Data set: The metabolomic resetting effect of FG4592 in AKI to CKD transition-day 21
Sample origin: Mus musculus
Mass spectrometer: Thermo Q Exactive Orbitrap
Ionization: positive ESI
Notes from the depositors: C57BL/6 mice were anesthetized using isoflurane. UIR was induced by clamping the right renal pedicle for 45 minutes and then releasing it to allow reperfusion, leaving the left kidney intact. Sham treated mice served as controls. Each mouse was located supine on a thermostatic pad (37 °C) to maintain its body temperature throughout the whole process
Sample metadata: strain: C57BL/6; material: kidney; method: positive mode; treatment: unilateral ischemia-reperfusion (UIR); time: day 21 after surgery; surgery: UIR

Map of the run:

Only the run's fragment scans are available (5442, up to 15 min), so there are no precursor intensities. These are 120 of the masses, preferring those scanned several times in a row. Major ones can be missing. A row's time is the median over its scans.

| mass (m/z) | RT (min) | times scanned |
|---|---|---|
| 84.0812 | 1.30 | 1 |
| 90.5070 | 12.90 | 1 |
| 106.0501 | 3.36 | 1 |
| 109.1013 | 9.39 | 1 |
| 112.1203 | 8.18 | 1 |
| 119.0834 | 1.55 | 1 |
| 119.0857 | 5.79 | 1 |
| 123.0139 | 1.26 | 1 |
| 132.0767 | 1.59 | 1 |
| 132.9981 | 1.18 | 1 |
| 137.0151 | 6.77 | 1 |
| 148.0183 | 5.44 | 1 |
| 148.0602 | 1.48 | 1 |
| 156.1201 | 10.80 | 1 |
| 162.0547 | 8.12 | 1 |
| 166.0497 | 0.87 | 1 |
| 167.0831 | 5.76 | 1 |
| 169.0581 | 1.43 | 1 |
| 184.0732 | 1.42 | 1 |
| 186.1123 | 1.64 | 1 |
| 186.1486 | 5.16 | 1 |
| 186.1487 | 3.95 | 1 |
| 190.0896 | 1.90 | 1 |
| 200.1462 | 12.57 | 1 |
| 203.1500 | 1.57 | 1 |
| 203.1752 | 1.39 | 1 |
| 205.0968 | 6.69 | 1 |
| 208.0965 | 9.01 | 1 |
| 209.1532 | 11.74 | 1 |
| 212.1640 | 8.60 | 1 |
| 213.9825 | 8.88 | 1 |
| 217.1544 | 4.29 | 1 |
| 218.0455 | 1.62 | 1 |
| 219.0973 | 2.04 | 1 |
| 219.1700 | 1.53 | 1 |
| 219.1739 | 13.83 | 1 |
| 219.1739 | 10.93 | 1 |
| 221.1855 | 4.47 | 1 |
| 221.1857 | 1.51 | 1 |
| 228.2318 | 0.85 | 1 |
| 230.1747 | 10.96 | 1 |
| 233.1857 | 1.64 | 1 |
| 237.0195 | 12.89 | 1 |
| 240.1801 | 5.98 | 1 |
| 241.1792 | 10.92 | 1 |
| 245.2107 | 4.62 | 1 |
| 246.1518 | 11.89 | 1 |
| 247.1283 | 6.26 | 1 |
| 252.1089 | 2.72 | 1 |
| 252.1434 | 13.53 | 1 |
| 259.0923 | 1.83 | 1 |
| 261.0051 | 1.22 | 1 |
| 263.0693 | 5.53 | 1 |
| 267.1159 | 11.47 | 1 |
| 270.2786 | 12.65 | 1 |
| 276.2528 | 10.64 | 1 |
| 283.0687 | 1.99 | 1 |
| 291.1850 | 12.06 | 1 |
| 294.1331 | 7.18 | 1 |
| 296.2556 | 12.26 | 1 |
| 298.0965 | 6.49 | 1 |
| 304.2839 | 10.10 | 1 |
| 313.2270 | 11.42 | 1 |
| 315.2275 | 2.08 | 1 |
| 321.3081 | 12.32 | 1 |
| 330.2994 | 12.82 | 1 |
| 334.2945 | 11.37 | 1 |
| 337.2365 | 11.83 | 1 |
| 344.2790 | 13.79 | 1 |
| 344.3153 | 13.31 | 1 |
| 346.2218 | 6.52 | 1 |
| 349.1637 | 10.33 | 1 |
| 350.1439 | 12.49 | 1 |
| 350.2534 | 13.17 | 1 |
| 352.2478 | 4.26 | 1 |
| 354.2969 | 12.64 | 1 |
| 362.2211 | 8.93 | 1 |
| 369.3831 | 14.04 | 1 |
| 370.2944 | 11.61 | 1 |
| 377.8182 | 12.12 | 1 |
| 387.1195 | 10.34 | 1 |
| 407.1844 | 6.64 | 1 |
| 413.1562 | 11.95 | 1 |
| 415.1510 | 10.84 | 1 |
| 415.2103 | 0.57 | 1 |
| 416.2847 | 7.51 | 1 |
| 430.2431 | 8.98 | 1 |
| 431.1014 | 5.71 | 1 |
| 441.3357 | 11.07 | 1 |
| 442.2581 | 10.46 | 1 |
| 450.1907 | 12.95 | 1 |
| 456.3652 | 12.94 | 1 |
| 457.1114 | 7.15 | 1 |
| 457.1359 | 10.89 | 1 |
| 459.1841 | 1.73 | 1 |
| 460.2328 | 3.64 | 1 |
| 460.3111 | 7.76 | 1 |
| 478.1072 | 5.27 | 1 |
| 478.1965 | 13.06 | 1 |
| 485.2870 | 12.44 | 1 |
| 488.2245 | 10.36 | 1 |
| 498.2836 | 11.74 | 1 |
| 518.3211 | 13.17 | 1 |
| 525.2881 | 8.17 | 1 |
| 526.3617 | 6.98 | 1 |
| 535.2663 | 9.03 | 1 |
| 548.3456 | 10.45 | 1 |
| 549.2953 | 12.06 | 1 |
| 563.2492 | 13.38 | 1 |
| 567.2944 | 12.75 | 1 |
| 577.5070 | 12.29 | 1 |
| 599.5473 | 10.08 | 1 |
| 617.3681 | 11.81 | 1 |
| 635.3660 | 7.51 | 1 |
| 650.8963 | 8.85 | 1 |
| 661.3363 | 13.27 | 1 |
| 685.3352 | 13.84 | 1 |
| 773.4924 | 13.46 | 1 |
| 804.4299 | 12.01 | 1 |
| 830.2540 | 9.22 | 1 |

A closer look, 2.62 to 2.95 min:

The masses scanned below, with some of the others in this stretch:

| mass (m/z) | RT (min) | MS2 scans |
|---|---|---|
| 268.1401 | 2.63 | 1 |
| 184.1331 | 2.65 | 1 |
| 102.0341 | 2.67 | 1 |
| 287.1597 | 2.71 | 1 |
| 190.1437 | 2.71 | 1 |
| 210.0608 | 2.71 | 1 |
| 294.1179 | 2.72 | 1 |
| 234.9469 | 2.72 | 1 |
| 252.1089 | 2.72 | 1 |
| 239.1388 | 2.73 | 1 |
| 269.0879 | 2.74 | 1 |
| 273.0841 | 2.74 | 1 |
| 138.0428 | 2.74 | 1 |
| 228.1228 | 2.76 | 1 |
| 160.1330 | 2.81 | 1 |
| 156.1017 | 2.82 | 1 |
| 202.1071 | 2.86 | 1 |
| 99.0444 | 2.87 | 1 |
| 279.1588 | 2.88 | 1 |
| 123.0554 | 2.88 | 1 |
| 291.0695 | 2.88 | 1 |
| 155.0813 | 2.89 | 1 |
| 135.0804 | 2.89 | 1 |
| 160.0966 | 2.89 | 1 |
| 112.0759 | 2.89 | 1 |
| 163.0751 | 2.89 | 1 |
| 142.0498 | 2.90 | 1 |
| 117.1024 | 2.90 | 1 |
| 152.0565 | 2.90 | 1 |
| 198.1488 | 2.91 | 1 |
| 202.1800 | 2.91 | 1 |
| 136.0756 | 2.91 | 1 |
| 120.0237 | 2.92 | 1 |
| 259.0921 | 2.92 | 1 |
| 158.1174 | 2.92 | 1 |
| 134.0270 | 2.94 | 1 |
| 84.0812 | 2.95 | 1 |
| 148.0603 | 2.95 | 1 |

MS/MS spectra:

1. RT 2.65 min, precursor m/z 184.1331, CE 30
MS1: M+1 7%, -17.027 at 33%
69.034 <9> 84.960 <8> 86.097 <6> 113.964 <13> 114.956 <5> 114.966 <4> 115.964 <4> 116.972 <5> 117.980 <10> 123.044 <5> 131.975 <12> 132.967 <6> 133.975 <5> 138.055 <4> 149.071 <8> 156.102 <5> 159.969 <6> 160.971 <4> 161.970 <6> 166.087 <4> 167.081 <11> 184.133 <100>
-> Losses from the precursor: C2H4 to 156.102. Tentative composition C10H18NO2+. The call may need more than this one scan.

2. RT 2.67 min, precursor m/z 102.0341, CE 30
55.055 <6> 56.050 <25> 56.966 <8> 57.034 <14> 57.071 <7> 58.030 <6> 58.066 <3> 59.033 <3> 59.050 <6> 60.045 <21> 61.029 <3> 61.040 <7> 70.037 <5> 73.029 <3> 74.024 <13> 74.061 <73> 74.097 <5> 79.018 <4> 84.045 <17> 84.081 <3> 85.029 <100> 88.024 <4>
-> Formula: undetermined. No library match. The spectrum may be mixed.

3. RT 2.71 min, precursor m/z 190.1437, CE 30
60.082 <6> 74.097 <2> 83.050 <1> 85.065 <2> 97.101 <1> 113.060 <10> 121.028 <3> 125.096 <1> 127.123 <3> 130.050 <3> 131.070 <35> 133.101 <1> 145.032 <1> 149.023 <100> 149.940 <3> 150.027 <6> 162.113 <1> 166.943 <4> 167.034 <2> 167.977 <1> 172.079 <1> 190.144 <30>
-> Losses from the precursor: C3H9N to 131.070. Tentative composition C9H20NO3+. Some main peaks are unassigned, so the spectrum may be mixed. The spectrum may be mixed.

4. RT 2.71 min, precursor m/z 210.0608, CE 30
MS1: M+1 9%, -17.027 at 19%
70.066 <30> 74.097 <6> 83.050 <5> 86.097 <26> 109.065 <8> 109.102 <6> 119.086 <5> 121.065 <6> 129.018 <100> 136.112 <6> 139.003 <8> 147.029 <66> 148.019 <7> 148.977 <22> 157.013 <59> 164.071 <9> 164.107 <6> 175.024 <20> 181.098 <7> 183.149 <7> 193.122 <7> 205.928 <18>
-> Composition C6H12NO7+; not identified further. (p = 1.00)

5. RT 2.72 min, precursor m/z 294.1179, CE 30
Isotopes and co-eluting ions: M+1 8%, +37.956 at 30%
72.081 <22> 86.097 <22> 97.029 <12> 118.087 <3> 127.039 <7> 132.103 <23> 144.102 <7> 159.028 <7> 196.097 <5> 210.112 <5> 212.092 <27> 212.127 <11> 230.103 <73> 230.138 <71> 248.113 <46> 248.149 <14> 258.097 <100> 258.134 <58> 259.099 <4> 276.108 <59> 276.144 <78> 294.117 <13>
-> Fragment formulas: 276.108 C11H18NO7+, 258.097 C11H16NO6+, 248.113 C10H18NO6+, 230.103 C10H16NO5+. Likely formula C11H19NO8 ([M+H]+, ion C11H20NO8+). (p = 0.91) Class: Carboxylic acids and derivatives.

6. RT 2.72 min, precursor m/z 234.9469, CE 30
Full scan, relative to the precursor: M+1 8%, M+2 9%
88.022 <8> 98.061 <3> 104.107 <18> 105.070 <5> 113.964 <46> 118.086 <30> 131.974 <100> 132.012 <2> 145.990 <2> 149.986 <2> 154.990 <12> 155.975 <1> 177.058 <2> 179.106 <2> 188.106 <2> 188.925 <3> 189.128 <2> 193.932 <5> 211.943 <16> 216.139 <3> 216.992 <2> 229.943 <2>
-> Reads as inorganic or metal-containing ion. (p = 0.80)

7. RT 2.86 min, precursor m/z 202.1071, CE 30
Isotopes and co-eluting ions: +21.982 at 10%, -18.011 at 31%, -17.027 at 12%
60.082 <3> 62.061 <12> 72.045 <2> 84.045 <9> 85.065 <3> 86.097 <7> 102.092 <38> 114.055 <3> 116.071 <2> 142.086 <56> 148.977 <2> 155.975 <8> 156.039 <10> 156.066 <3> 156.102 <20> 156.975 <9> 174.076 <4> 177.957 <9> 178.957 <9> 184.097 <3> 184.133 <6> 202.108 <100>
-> Composition C9H16NO4+; not identified further. (p = 1.00)

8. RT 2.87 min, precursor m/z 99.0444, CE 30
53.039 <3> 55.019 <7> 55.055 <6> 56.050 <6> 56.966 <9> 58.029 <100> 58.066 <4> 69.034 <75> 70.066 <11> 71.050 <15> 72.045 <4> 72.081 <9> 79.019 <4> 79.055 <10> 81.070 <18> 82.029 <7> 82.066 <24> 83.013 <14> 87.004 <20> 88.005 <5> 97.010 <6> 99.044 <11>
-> Losses from the precursor: CH2O to 69.034. Low-mass fragments fit 83.013 C4H3O2+, 71.050 C4H7O+, 69.034 C4H5O+. Formula: undetermined. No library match. The spectrum may be mixed.

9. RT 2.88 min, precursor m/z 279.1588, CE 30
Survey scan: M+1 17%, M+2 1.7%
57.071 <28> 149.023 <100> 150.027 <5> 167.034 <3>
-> [M+H]+ of C16H22O4; a weak lead is Dibutyl phthalate, CCCCOC(=O)c1ccccc1C(=O)OCCCC or something close to it. (p = 0.55) Class: Benzene and substituted derivatives.

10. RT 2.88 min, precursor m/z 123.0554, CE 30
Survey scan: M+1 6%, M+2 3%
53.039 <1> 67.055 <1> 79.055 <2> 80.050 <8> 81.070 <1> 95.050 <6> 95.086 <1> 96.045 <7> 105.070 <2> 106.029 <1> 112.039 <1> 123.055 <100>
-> Losses from the precursor: HCN to 96.045, HNCO to 80.050. [M+H]+ of C6H6N2O; best candidate, uncertain: Nicotinamide, NC(=O)c1cccnc1. (p = 0.66). Class: Pyridines and derivatives.
Possible structures for C6H6N2O [M+H]+ (probability):
  Nicotinamide, NC(=O)c1cccnc1 0.66
  other 0.34

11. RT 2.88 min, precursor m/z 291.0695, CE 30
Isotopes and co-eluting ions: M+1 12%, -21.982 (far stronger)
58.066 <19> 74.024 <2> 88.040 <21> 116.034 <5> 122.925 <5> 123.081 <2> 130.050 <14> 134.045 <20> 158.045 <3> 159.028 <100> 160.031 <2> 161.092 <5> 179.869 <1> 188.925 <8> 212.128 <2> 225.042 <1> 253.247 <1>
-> Losses from the precursor: C5H8O4 to 159.028. [M+Na]+ of C10H12N4O5; a weak lead is Inosine, O=c1nc[nH]c2c1ncn2C1OC(CO)C(O)C1O or something close to it. (p = 0.64).
Possible structures for C10H12N4O5 [M+Na]+ (probability):
  Inosine, O=c1nc[nH]c2c1ncn2C1OC(CO)C(O)C1O 0.48
  Allopurinol riboside, OCC1OC(n2ncc3c(O)ncnc32)C(O)C1O 0.08
  other 0.44

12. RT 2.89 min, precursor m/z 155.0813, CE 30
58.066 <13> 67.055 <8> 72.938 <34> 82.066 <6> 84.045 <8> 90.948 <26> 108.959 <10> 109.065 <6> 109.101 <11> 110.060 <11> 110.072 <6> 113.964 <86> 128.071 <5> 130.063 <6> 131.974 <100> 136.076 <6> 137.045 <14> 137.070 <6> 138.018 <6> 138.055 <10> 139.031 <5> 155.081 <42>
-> Tentative composition C7H11N2O2+. This ion alone may not settle the call. Some main peaks are unassigned, so the spectrum may be mixed. The spectrum may be mixed.

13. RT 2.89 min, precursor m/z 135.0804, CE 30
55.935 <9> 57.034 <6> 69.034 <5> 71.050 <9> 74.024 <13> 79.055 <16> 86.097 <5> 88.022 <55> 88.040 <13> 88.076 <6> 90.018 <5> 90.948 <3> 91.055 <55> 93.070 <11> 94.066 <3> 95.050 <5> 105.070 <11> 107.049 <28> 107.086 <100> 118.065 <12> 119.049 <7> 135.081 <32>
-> Losses from the precursor: CO to 107.086. Likely formula C9H10O ([M+H]+, ion C9H11O+). (p = 0.77) The spectrum may be mixed.

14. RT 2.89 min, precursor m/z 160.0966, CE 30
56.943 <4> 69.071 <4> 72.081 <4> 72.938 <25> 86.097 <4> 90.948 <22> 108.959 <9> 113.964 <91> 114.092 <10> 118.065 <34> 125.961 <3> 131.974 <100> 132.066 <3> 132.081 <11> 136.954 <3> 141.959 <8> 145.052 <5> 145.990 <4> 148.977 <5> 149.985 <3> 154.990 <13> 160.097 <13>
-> Tentative composition C7H14NO3+. Some main peaks are unassigned, so the spectrum may be mixed. The spectrum may be mixed.

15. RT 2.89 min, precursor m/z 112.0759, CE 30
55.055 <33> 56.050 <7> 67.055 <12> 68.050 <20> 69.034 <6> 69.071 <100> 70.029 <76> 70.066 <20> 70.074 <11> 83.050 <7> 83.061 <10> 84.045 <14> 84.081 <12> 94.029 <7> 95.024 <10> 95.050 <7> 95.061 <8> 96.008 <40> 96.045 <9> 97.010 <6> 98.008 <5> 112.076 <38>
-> Losses from the precursor: C3H6 to 70.029, HNCO to 69.071. Likely formula C6H9NO ([M+H]+, ion C6H10NO+). (p = 0.85) The spectrum may be mixed.

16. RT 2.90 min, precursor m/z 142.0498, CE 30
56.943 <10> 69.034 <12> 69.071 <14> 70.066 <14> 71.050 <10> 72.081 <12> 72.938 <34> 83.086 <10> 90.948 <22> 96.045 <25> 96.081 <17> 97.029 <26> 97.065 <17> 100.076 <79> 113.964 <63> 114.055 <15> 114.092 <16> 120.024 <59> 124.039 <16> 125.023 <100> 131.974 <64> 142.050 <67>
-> Losses from the precursor: NH3 to 125.023. Tentative composition C6H8NO3+. The spectrum may be mixed.

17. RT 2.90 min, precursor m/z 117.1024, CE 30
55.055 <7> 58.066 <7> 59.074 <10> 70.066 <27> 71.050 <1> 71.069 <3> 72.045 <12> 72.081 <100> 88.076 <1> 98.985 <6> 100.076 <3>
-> Peaks explained: 72.081 C4H10N+, 72.045 C3H6NO+, 70.066 C4H8N+, 58.066 C3H8N+, 55.055 C4H7+. Composition C5H13N2O+; not identified further. (p = 1.00)

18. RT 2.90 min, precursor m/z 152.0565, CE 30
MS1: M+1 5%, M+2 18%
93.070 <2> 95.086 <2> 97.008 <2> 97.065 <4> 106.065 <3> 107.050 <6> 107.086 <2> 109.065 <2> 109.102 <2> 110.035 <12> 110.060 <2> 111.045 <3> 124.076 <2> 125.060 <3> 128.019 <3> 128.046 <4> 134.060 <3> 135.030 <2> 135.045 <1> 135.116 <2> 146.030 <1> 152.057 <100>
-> Losses from the precursor: NH3 to 135.030. Tentative composition C5H6N5O+.

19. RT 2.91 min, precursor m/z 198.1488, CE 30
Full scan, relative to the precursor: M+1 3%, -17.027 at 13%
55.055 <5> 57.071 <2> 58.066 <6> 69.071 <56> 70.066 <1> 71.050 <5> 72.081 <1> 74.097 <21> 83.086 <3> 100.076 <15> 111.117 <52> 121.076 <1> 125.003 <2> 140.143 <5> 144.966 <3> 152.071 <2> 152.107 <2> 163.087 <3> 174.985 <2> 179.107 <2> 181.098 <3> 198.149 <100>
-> Tentative composition C11H20NO2+. (p = 0.63)

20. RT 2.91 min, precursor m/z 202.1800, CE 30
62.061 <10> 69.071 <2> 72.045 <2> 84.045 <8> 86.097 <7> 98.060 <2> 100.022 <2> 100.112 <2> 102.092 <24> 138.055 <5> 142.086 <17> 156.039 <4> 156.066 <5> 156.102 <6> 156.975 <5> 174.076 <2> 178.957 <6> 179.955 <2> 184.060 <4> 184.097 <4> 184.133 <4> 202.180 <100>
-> Fragment formulas: 102.092 C5H12NO+, 86.097 C5H12N+, 84.045 C4H6NO+, 62.061 C2H8NO+. Tentative composition C11H24NO2+. The spectrum may be mixed.

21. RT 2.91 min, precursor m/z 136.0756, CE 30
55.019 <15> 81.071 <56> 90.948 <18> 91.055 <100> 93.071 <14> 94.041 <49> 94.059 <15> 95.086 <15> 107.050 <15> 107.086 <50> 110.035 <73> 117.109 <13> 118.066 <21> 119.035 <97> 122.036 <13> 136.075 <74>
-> Losses from the precursor: CH3NO to 91.055. Composition C8H10NO+; not identified further. The spectrum may be mixed.

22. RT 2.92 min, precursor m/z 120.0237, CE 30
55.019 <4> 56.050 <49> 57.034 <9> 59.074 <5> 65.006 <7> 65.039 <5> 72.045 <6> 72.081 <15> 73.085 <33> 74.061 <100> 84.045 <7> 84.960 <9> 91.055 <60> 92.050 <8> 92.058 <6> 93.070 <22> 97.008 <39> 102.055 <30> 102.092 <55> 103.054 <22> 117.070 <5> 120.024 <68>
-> Formula: undetermined. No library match. The spectrum may be mixed.

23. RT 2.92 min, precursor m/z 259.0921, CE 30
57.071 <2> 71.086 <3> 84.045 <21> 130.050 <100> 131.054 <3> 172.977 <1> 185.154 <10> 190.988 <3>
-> Composition C10H15N2O6+; not identified further. (p = 1.00) Class: Carboxylic acids and derivatives.

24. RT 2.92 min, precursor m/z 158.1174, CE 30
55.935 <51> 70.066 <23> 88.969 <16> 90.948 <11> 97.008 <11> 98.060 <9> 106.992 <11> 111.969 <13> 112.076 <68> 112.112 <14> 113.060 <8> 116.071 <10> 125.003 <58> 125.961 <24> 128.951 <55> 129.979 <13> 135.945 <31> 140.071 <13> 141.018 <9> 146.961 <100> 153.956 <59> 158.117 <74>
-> Losses from the precursor: C2H6O to 112.076. Assigned product ions: 116.071 C5H10NO2+, 113.060 C6H9O2+, 112.112 C7H14N+, 112.076 C6H10NO+, 98.060 C5H8NO+, 70.066 C4H8N+. Likely formula C8H15NO2 ([M+H]+, ion C8H16NO2+). Some main peaks are unassigned, so the spectrum may be mixed. The spectrum may be mixed.

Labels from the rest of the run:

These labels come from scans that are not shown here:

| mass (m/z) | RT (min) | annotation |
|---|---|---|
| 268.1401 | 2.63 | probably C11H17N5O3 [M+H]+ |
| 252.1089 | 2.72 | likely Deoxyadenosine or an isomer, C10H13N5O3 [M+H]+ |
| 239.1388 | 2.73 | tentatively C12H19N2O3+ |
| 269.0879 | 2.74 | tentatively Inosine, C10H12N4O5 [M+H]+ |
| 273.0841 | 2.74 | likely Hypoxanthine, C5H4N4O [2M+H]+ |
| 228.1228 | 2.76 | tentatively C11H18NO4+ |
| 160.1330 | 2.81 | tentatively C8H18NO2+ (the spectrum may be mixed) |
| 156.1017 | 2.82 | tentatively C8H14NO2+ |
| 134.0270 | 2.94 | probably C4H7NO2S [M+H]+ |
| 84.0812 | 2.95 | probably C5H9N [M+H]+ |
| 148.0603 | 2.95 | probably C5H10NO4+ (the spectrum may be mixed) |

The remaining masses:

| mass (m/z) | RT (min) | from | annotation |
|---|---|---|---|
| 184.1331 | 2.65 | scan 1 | tentatively C10H18NO2+ |
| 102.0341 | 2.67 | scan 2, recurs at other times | unlabelled (perhaps background, or a peak's tail) |
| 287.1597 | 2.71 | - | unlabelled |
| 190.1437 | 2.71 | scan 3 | tentatively C9H20NO3+ (the spectrum may be mixed) |
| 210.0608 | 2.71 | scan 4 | C6H12NO7+ |
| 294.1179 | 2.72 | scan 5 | probably C11H19NO8 [M+H]+ |
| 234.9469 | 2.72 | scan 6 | probably an inorganic or metal-containing ion |
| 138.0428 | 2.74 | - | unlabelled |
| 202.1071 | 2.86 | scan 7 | C9H16NO4+ |
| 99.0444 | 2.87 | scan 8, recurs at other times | unlabelled (perhaps background, or a peak's tail) |
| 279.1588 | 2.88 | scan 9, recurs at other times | tentatively Dibutyl phthalate or an isomer, C16H22O4 [M+H]+, usually a lab contaminant (perhaps background, or a peak's tail) |
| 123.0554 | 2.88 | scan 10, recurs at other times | tentatively Nicotinamide, C6H6N2O [M+H]+ (perhaps background, or a peak's tail) |
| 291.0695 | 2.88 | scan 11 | tentatively Inosine or an isomer, C10H12N4O5 [M+Na]+ |
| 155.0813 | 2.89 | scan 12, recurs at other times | tentatively C7H11N2O2+ (the spectrum may be mixed) (perhaps background, or a peak's tail) |
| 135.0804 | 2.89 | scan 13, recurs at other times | probably C9H10O [M+H]+ (the spectrum may be mixed) (perhaps background, or a peak's tail) |
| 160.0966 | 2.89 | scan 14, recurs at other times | tentatively C7H14NO3+ (the spectrum may be mixed) (perhaps background, or a peak's tail) |
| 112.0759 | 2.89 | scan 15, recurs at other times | probably C6H9NO [M+H]+ (the spectrum may be mixed) (perhaps background, or a peak's tail) |
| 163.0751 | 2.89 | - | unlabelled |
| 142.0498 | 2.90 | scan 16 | tentatively C6H8NO3+ (the spectrum may be mixed) |
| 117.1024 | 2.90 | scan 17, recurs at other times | C5H13N2O+ (perhaps background, or a peak's tail) |
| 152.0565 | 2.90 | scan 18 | tentatively C5H6N5O+ |
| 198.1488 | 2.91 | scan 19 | tentatively C11H20NO2+ |
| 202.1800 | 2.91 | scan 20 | tentatively C11H24NO2+ (the spectrum may be mixed) |
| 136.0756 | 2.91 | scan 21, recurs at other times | probably C8H10NO+ (the spectrum may be mixed) (perhaps background, or a peak's tail) |
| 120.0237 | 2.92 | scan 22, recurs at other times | unlabelled (perhaps background, or a peak's tail) |
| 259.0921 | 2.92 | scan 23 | C10H15N2O6+ |
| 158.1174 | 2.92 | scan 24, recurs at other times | probably C8H15NO2 [M+H]+ (the spectrum may be mixed) (perhaps background, or a peak's tail) |